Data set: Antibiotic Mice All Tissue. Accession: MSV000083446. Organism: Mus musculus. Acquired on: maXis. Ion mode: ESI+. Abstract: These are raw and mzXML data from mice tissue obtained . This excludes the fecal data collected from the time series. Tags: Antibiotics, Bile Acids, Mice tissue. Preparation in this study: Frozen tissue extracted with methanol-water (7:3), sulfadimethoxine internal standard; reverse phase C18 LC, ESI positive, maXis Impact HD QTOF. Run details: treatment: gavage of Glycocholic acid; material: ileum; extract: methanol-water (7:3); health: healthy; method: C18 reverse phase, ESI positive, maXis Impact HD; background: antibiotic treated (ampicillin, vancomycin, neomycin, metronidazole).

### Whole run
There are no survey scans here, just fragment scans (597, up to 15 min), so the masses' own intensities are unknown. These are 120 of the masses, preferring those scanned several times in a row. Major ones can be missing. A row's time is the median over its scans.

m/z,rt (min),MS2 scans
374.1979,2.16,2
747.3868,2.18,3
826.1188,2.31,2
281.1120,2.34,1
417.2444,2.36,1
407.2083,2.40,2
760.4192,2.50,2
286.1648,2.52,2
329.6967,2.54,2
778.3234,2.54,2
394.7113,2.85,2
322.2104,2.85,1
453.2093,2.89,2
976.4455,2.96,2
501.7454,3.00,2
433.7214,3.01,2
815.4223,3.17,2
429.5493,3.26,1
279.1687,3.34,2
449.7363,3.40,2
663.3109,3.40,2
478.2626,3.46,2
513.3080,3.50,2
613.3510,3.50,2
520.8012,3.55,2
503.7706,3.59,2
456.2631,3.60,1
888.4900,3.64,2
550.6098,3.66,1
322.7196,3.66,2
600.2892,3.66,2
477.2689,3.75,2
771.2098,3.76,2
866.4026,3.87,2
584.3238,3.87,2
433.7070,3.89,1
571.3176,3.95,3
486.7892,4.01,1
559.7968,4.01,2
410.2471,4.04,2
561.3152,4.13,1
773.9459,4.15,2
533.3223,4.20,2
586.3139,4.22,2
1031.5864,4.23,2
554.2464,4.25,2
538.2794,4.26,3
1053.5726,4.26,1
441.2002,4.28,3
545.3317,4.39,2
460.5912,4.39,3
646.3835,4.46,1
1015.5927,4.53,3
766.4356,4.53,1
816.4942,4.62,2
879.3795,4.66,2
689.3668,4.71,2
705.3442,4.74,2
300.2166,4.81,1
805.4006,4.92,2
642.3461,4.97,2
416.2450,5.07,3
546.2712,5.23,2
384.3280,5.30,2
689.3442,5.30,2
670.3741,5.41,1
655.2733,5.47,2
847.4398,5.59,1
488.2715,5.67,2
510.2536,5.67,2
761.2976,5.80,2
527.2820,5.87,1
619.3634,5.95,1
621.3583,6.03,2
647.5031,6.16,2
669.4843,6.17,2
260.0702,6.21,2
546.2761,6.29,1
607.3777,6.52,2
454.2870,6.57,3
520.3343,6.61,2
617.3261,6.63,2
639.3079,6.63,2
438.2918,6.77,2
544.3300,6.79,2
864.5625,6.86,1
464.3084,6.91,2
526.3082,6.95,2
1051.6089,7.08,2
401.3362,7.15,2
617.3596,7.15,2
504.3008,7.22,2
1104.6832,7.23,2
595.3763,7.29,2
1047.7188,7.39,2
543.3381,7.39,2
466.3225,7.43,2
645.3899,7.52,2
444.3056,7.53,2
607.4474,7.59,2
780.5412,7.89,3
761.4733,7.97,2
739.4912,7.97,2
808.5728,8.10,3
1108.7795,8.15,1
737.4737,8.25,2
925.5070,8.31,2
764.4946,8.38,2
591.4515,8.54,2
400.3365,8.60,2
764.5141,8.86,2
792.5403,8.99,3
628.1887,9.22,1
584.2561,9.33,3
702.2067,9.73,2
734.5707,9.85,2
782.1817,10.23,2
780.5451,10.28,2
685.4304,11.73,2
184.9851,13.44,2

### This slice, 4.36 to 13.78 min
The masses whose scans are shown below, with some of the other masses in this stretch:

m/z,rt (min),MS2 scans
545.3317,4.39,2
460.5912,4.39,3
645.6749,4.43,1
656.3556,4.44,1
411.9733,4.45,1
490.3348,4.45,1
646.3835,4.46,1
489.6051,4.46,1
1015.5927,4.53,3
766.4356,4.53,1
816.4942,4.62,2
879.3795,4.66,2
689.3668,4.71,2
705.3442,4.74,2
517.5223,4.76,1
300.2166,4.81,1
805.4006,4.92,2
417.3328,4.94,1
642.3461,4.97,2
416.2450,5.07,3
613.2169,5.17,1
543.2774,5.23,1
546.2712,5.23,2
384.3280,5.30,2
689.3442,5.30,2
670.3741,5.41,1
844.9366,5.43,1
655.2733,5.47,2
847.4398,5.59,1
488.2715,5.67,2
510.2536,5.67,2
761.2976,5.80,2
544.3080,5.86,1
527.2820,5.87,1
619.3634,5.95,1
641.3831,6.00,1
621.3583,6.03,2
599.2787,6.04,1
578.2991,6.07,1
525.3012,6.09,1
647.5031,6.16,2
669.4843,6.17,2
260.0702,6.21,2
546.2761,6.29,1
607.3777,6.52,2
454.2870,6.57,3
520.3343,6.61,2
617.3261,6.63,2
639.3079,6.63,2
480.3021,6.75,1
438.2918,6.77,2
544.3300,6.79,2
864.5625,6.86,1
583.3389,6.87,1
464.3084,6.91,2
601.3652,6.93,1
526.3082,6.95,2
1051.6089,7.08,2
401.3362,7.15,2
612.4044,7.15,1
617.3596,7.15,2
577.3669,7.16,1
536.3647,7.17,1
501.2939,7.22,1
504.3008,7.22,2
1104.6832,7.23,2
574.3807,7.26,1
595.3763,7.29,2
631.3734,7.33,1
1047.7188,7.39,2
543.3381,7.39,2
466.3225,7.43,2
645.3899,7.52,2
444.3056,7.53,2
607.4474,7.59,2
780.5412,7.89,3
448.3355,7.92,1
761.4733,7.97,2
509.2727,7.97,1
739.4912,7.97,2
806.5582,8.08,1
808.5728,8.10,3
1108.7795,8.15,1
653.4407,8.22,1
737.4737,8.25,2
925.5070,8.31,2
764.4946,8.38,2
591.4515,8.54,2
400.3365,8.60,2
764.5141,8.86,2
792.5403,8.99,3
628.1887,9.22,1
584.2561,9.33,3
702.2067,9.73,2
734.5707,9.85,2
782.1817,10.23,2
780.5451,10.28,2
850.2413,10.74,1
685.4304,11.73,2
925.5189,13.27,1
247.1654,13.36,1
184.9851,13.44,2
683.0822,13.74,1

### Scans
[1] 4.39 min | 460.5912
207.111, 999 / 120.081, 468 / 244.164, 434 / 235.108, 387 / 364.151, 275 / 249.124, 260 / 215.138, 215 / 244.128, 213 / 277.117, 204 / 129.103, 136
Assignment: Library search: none. No confident formula. Fragments with one fitting formula: 129.103 C6H13N2O+.

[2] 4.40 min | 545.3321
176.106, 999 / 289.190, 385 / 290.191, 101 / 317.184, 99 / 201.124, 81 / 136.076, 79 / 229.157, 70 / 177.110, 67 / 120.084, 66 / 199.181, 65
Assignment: Likely formula C29H44N4O6 ([M+H]+, ion C29H45N4O6+).
Peaks:
136.076 C8H10NO+
176.106 C11H14NO+
199.181 C11H23N2O+
201.124 C9H17N2O3+
229.157 C16H21O+
289.190 C17H25N2O2+
317.184 C18H25N2O3+

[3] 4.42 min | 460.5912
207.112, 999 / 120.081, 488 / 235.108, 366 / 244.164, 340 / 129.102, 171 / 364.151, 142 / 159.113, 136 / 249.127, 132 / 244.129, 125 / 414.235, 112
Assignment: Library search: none. No confident formula.

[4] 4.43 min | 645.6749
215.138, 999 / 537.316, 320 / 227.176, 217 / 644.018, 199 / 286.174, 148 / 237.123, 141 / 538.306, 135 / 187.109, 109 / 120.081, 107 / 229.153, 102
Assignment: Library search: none. No confident formula.

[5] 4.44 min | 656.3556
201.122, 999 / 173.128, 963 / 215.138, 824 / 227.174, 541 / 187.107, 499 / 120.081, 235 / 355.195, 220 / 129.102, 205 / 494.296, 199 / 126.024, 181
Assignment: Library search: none. No confident formula.

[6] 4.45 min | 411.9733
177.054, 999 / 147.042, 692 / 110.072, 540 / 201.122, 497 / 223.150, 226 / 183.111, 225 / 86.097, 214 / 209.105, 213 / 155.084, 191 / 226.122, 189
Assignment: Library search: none. No confident formula. Fragments with one fitting formula: 86.097 C5H12N+.

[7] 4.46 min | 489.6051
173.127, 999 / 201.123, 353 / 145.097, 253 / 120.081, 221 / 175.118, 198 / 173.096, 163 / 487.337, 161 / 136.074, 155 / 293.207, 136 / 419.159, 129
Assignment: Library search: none. No confident formula.

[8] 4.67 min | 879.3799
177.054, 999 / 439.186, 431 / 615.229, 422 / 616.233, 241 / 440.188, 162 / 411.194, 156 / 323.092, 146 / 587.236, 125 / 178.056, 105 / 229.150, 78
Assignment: Likely formula C48H54N4O12 ([M+H]+, ion C48H55N4O12+).
Peaks:
177.054 C10H9O3+
439.186 C24H27N2O6+

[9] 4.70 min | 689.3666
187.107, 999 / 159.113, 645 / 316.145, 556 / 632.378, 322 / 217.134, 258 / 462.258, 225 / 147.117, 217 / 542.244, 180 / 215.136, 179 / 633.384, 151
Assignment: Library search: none. No confident formula. Fragments with one fitting formula: 147.117 C11H15+.

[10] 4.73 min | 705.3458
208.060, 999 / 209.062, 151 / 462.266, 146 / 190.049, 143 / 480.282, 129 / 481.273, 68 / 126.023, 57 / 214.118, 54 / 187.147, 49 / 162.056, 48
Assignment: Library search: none. No confident formula.

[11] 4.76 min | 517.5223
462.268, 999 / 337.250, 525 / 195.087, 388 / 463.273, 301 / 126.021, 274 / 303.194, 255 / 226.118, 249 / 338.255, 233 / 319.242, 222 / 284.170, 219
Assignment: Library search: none. No confident formula.

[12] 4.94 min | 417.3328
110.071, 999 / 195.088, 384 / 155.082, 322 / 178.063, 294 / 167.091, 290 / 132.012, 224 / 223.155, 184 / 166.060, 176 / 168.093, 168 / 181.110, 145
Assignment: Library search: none. Formula candidates: C22H45N2O5+ 0.34.

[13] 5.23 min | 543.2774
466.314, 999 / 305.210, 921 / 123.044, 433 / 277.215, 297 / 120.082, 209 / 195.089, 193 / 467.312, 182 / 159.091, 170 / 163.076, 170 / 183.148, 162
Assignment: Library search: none. No confident formula. Fragments with one fitting formula: 159.091 C10H11N2+.

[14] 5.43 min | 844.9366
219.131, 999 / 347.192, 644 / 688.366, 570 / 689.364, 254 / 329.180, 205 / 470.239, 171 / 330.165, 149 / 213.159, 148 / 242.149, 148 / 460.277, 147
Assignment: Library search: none. No confident formula.

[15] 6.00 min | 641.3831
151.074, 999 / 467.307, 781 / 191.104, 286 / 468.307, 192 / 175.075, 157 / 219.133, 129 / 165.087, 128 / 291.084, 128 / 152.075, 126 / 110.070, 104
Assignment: Likely formula C34H56O11 ([M+H]+, ion C34H57O11+). A better scan would help confirm this.
Peaks:
151.074 C9H11O2+
175.075 C11H11O2+
291.084 C15H15O6+
468.307 C26H44O7+•

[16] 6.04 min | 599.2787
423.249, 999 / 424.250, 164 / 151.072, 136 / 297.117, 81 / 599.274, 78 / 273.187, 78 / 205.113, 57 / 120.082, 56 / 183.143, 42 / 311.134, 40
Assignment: Ion formula probably C31H44NaO10+. A better scan would help confirm this.
Peaks:
151.072 C7H12NaO2+
297.117 C11H21O9+
311.134 C12H23O9+
423.249 C25H36NaO4+ (C6H8O6 lost)

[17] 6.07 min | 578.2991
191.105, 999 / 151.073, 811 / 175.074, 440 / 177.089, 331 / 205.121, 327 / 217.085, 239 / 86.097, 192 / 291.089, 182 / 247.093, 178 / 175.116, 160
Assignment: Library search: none. No confident formula. Fragments with one fitting formula: 86.097 C5H12N+.

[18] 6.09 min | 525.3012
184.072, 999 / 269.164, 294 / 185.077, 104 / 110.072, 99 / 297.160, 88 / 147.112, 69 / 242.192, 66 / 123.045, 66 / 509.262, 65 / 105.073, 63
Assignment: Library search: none. No confident formula. Fragments with one fitting formula: 147.112 C6H15N2O2+, 123.045 C7H7O2+.

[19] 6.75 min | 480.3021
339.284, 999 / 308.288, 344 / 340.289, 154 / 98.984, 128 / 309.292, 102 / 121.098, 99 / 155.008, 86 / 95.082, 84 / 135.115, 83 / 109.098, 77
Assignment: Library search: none. No confident formula. Mass differences fit C2H8NO4P to 339.284.

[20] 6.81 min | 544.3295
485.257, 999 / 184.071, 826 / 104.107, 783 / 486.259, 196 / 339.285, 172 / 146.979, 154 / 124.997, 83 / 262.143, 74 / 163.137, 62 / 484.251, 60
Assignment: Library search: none. No confident formula. Mass differences fit C3H9N to 485.257. Fragments with one fitting formula: 104.107 C5H14NO+.

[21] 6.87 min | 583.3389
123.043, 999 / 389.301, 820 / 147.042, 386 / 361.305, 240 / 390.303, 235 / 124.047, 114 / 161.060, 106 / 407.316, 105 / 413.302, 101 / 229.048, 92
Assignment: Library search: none. No confident formula.

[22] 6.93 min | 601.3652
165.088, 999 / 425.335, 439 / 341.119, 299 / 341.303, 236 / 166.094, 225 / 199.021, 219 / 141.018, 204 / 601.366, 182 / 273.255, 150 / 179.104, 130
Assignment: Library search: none. No confident formula. Mass differences fit C6H8O6 to 425.335.

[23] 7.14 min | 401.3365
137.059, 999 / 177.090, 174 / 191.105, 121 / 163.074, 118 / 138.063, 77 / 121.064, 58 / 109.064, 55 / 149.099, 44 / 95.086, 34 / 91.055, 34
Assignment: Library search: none. Formula candidates: C22H45N2O4+ 0.57. Top candidate: [M+H]+ of C22H44N2O4. Assuming C22H45N2O4+: peaks explained: 191.105 C12H15O2+, 177.090 C11H13O2+, 163.074 C10H11O2+, 137.059 C8H9O2+, 121.064 C8H9O+, 109.064 C7H9O+.

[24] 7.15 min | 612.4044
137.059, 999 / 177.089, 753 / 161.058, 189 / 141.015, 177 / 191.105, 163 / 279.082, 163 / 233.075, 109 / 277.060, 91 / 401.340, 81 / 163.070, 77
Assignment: Likely formula C33H54O9 ([M+NH4]+, ion C33H58NO9+). Class: Prenol lipids. A better scan would help confirm this.
Peaks:
137.059 C8H9O2+
161.058 C10H9O2+
191.105 C12H15O2+
401.340 C27H45O2+

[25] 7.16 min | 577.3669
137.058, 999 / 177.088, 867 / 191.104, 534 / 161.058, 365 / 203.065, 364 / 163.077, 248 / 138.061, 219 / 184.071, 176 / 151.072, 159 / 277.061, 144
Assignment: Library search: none. No confident formula.

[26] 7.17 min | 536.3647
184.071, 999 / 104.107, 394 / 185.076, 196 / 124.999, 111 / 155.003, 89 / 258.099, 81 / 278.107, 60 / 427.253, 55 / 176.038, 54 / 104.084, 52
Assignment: Tentatively the lipid LPC 19:1 (C27H54NO7P, [M+H]+).
Peaks:
104.107 C5H14NO+
124.999 C2H6O4P+

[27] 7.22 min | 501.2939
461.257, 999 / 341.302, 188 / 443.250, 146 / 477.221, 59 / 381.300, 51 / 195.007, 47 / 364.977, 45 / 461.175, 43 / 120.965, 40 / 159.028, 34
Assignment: Ion formula C24H47NaO7P+; adduct and structure open. Another ion of the same compound would help confirm this. Much of the strong signal is not assigned to this ion.

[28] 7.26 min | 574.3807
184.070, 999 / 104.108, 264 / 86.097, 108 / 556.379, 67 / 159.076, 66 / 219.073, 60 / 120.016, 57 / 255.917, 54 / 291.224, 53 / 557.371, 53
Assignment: Ion formula probably C30H57NO7P+. A better scan would help confirm this.

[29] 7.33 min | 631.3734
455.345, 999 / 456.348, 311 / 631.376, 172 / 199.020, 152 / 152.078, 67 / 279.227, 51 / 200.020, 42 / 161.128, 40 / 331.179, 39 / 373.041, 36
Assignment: Ion formula probably C36H52N2NaO6+. Another ion of the same compound would help confirm this.

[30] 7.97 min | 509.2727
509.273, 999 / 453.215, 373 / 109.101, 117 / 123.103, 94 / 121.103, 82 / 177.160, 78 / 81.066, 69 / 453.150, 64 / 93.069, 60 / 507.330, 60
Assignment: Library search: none. No confident formula. Fragments with one fitting formula: 109.101 C8H13+.

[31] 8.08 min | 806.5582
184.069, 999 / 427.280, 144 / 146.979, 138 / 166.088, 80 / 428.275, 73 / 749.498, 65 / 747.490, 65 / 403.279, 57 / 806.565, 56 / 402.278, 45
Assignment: Ion formula probably C46H79NO8P+. What was isolated is the M+2 isotope of that ion.

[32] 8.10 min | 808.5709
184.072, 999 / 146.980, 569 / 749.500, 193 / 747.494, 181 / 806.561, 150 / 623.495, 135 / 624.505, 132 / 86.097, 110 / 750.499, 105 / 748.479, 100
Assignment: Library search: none. No confident formula. Mass differences fit C3H9N to 749.500. Fragments with one fitting formula: 86.097 C5H12N+.

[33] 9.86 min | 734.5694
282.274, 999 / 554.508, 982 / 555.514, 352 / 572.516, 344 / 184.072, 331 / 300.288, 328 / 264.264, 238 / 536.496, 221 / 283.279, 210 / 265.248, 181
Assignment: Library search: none. No confident formula. Mass differences fit C6H10O5 to 572.516, C6H12O6 to 554.508.

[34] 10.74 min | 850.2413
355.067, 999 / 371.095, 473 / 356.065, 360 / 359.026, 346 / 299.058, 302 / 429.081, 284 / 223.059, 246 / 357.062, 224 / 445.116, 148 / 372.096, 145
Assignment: Likely siloxane background ion.

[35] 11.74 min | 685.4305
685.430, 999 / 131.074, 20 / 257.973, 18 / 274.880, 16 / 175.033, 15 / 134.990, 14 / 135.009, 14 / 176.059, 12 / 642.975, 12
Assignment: Ion formula probably C42H63NaO4P+. Another ion of the same compound would help confirm this.

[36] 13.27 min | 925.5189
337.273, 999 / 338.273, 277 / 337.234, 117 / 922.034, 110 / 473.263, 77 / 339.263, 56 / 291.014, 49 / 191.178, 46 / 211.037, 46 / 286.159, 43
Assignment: Tentatively CCCCCC=CCC=CCCCCCCCC(=O)OCC(O)COP(=O)(O)OCC(O)COP(=O)(O)OCC(O)COC(=O)CCCCCCCC=CCC=CCCCCC or a related isomer (C45H82O15P2, [M+H]+).
Peaks:
191.178 C14H23+
337.273 C21H37O3+
339.263 C17H40O4P+
Possible structures for C45H82O15P2 [M+H]+ (probability):
0.33 CCCCCC=CCC=CCCCCCCCC(=O)OCC(O)COP(=O)(O)OCC(O)COP(=O)(O)OCC(O)COC(=O)CCCCCCCC=CCC=CCCCCC
0.67 not listed

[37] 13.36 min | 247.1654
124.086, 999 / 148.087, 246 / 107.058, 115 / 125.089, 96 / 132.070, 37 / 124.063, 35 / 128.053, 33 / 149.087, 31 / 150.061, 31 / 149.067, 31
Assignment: Ion formula C12H19N6+; adduct and structure open. A better scan would help confirm this.
Peaks:
124.086 C6H10N3+ (C6H9N3 lost)
148.087 C8H10N3+ (C4H9N3 lost)

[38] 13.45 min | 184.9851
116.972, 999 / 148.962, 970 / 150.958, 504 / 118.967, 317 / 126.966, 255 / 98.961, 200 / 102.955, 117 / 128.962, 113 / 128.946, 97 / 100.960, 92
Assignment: Likely inorganic or metal-containing ion.

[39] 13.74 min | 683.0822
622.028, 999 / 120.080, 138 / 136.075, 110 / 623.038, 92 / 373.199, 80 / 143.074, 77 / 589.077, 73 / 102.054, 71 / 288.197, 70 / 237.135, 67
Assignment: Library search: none. No confident formula. Fragments with one fitting formula: 102.054 C4H8NO2+.

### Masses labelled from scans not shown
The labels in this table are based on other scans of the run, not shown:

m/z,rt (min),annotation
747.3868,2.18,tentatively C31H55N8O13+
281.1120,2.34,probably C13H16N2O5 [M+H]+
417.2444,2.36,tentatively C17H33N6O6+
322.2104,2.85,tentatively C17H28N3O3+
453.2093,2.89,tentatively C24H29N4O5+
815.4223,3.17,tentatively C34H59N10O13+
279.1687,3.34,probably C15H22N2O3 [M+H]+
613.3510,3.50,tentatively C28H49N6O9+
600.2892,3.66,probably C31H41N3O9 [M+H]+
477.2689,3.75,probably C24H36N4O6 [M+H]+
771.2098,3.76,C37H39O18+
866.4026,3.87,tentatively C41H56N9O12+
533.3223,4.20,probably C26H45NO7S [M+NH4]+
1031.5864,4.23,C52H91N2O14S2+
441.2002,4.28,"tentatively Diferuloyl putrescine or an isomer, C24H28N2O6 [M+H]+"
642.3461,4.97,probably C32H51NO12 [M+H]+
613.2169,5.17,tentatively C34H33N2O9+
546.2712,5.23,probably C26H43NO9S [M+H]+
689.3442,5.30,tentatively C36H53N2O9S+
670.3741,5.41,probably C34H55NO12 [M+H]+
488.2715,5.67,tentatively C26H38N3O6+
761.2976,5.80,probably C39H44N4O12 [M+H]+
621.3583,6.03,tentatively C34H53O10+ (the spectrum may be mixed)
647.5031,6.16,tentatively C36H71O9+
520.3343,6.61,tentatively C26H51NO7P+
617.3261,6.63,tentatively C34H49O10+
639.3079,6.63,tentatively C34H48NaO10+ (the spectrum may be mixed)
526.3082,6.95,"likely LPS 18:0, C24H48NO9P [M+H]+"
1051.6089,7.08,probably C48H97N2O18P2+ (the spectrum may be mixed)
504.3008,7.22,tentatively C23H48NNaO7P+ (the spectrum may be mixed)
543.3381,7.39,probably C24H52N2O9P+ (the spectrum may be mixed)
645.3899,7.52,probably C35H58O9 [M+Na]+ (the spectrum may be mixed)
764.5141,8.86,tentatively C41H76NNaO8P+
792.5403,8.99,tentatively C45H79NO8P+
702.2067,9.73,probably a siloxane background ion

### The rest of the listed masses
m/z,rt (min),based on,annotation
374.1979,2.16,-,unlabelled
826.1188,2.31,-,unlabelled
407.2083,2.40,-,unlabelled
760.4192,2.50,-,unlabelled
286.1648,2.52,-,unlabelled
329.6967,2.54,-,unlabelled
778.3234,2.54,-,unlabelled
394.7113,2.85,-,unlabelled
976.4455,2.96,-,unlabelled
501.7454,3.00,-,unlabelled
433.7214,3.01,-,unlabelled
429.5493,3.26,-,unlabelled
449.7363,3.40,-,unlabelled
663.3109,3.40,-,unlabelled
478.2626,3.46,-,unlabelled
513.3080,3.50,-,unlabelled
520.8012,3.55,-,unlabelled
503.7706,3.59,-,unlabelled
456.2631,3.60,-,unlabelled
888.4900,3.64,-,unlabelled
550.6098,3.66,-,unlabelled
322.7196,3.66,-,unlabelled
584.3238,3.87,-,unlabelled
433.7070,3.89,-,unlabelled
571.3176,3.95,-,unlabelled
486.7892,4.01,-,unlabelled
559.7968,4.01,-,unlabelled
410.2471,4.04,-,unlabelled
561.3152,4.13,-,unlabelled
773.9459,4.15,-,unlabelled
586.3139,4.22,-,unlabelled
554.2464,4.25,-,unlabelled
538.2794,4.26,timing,probably [M+Na]+ of the molecule that gives 533.3223 (C26H45NO7S)
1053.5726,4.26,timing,probably [2M+Na]+ of the molecule that gives 533.3223 (C26H45NO7S)
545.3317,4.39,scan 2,probably C29H44N4O6 [M+H]+
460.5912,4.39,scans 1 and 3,unlabelled
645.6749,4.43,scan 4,unlabelled
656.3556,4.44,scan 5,unlabelled
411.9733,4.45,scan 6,unlabelled
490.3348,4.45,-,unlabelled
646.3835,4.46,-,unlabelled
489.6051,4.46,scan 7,unlabelled
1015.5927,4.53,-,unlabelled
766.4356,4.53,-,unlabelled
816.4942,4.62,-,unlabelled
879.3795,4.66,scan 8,probably C48H54N4O12 [M+H]+
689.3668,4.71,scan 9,unlabelled
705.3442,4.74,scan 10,unlabelled
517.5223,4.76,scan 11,unlabelled
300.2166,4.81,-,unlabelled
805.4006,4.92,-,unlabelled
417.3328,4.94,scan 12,unlabelled
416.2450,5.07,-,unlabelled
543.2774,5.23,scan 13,unlabelled
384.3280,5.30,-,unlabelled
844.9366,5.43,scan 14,unlabelled
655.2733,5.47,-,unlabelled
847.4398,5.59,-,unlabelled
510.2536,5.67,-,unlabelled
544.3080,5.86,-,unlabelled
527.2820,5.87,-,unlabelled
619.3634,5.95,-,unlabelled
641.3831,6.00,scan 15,probably C34H56O11 [M+H]+
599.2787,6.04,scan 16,tentatively C31H44NaO10+
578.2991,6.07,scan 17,unlabelled
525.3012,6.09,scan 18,unlabelled
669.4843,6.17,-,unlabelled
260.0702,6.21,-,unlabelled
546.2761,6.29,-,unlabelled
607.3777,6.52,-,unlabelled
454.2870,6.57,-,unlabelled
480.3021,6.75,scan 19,unlabelled
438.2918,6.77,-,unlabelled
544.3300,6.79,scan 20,unlabelled
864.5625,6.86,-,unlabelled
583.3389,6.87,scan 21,unlabelled
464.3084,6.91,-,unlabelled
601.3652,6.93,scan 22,unlabelled
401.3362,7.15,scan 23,unlabelled
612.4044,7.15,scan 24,probably C33H54O9 [M+NH4]+
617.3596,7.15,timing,probably [M+Na]+ of the molecule that gives 612.4044 (C33H54O9)
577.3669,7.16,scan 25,unlabelled
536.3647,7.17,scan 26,"tentatively LPC 19:1, C27H54NO7P [M+H]+"
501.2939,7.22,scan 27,probably C24H47NaO7P+ (the spectrum may be mixed)
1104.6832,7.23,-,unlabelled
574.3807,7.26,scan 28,tentatively C30H57NO7P+
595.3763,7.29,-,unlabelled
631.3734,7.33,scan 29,tentatively C36H52N2NaO6+
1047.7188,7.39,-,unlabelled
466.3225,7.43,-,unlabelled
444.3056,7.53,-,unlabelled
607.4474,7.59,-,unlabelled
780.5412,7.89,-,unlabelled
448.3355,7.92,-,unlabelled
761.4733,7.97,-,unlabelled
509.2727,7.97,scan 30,unlabelled
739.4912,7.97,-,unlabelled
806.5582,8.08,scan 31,perhaps an isotope peak of C46H79NO8P+
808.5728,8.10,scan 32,unlabelled
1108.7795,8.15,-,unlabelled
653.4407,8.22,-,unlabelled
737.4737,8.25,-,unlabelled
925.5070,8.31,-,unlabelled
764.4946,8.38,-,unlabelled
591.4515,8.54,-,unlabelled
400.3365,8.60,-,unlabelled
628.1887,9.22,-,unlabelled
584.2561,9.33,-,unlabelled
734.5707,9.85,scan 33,unlabelled
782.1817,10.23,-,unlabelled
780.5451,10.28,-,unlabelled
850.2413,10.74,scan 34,probably a siloxane background ion
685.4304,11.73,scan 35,tentatively C42H63NaO4P+
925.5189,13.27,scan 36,"tentatively CCCCCC=CCC=CCCCCCCCC(=O)OCC(O)COP(=O)(O)OCC(O)COP(=O)(O)OCC(O)COC(=O)CCCCCCCC=CCC=CCCCCC or an isomer, C45H82O15P2 [M+H]+"
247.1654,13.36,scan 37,probably C12H19N6+
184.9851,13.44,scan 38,probably an inorganic or metal-containing ion
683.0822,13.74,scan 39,unlabelled

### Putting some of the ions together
- At 4.20 min, 3 masses probably come from one molecule, C26H45NO7S: 533.3223 [M+NH4]+, 538.2794 [M+Na]+ and 1053.5726 [2M+Na]+.
- At 7.15 min, 2 masses probably come from one molecule, C33H54O9: 612.4044 [M+NH4]+ and 617.3596 [M+Na]+.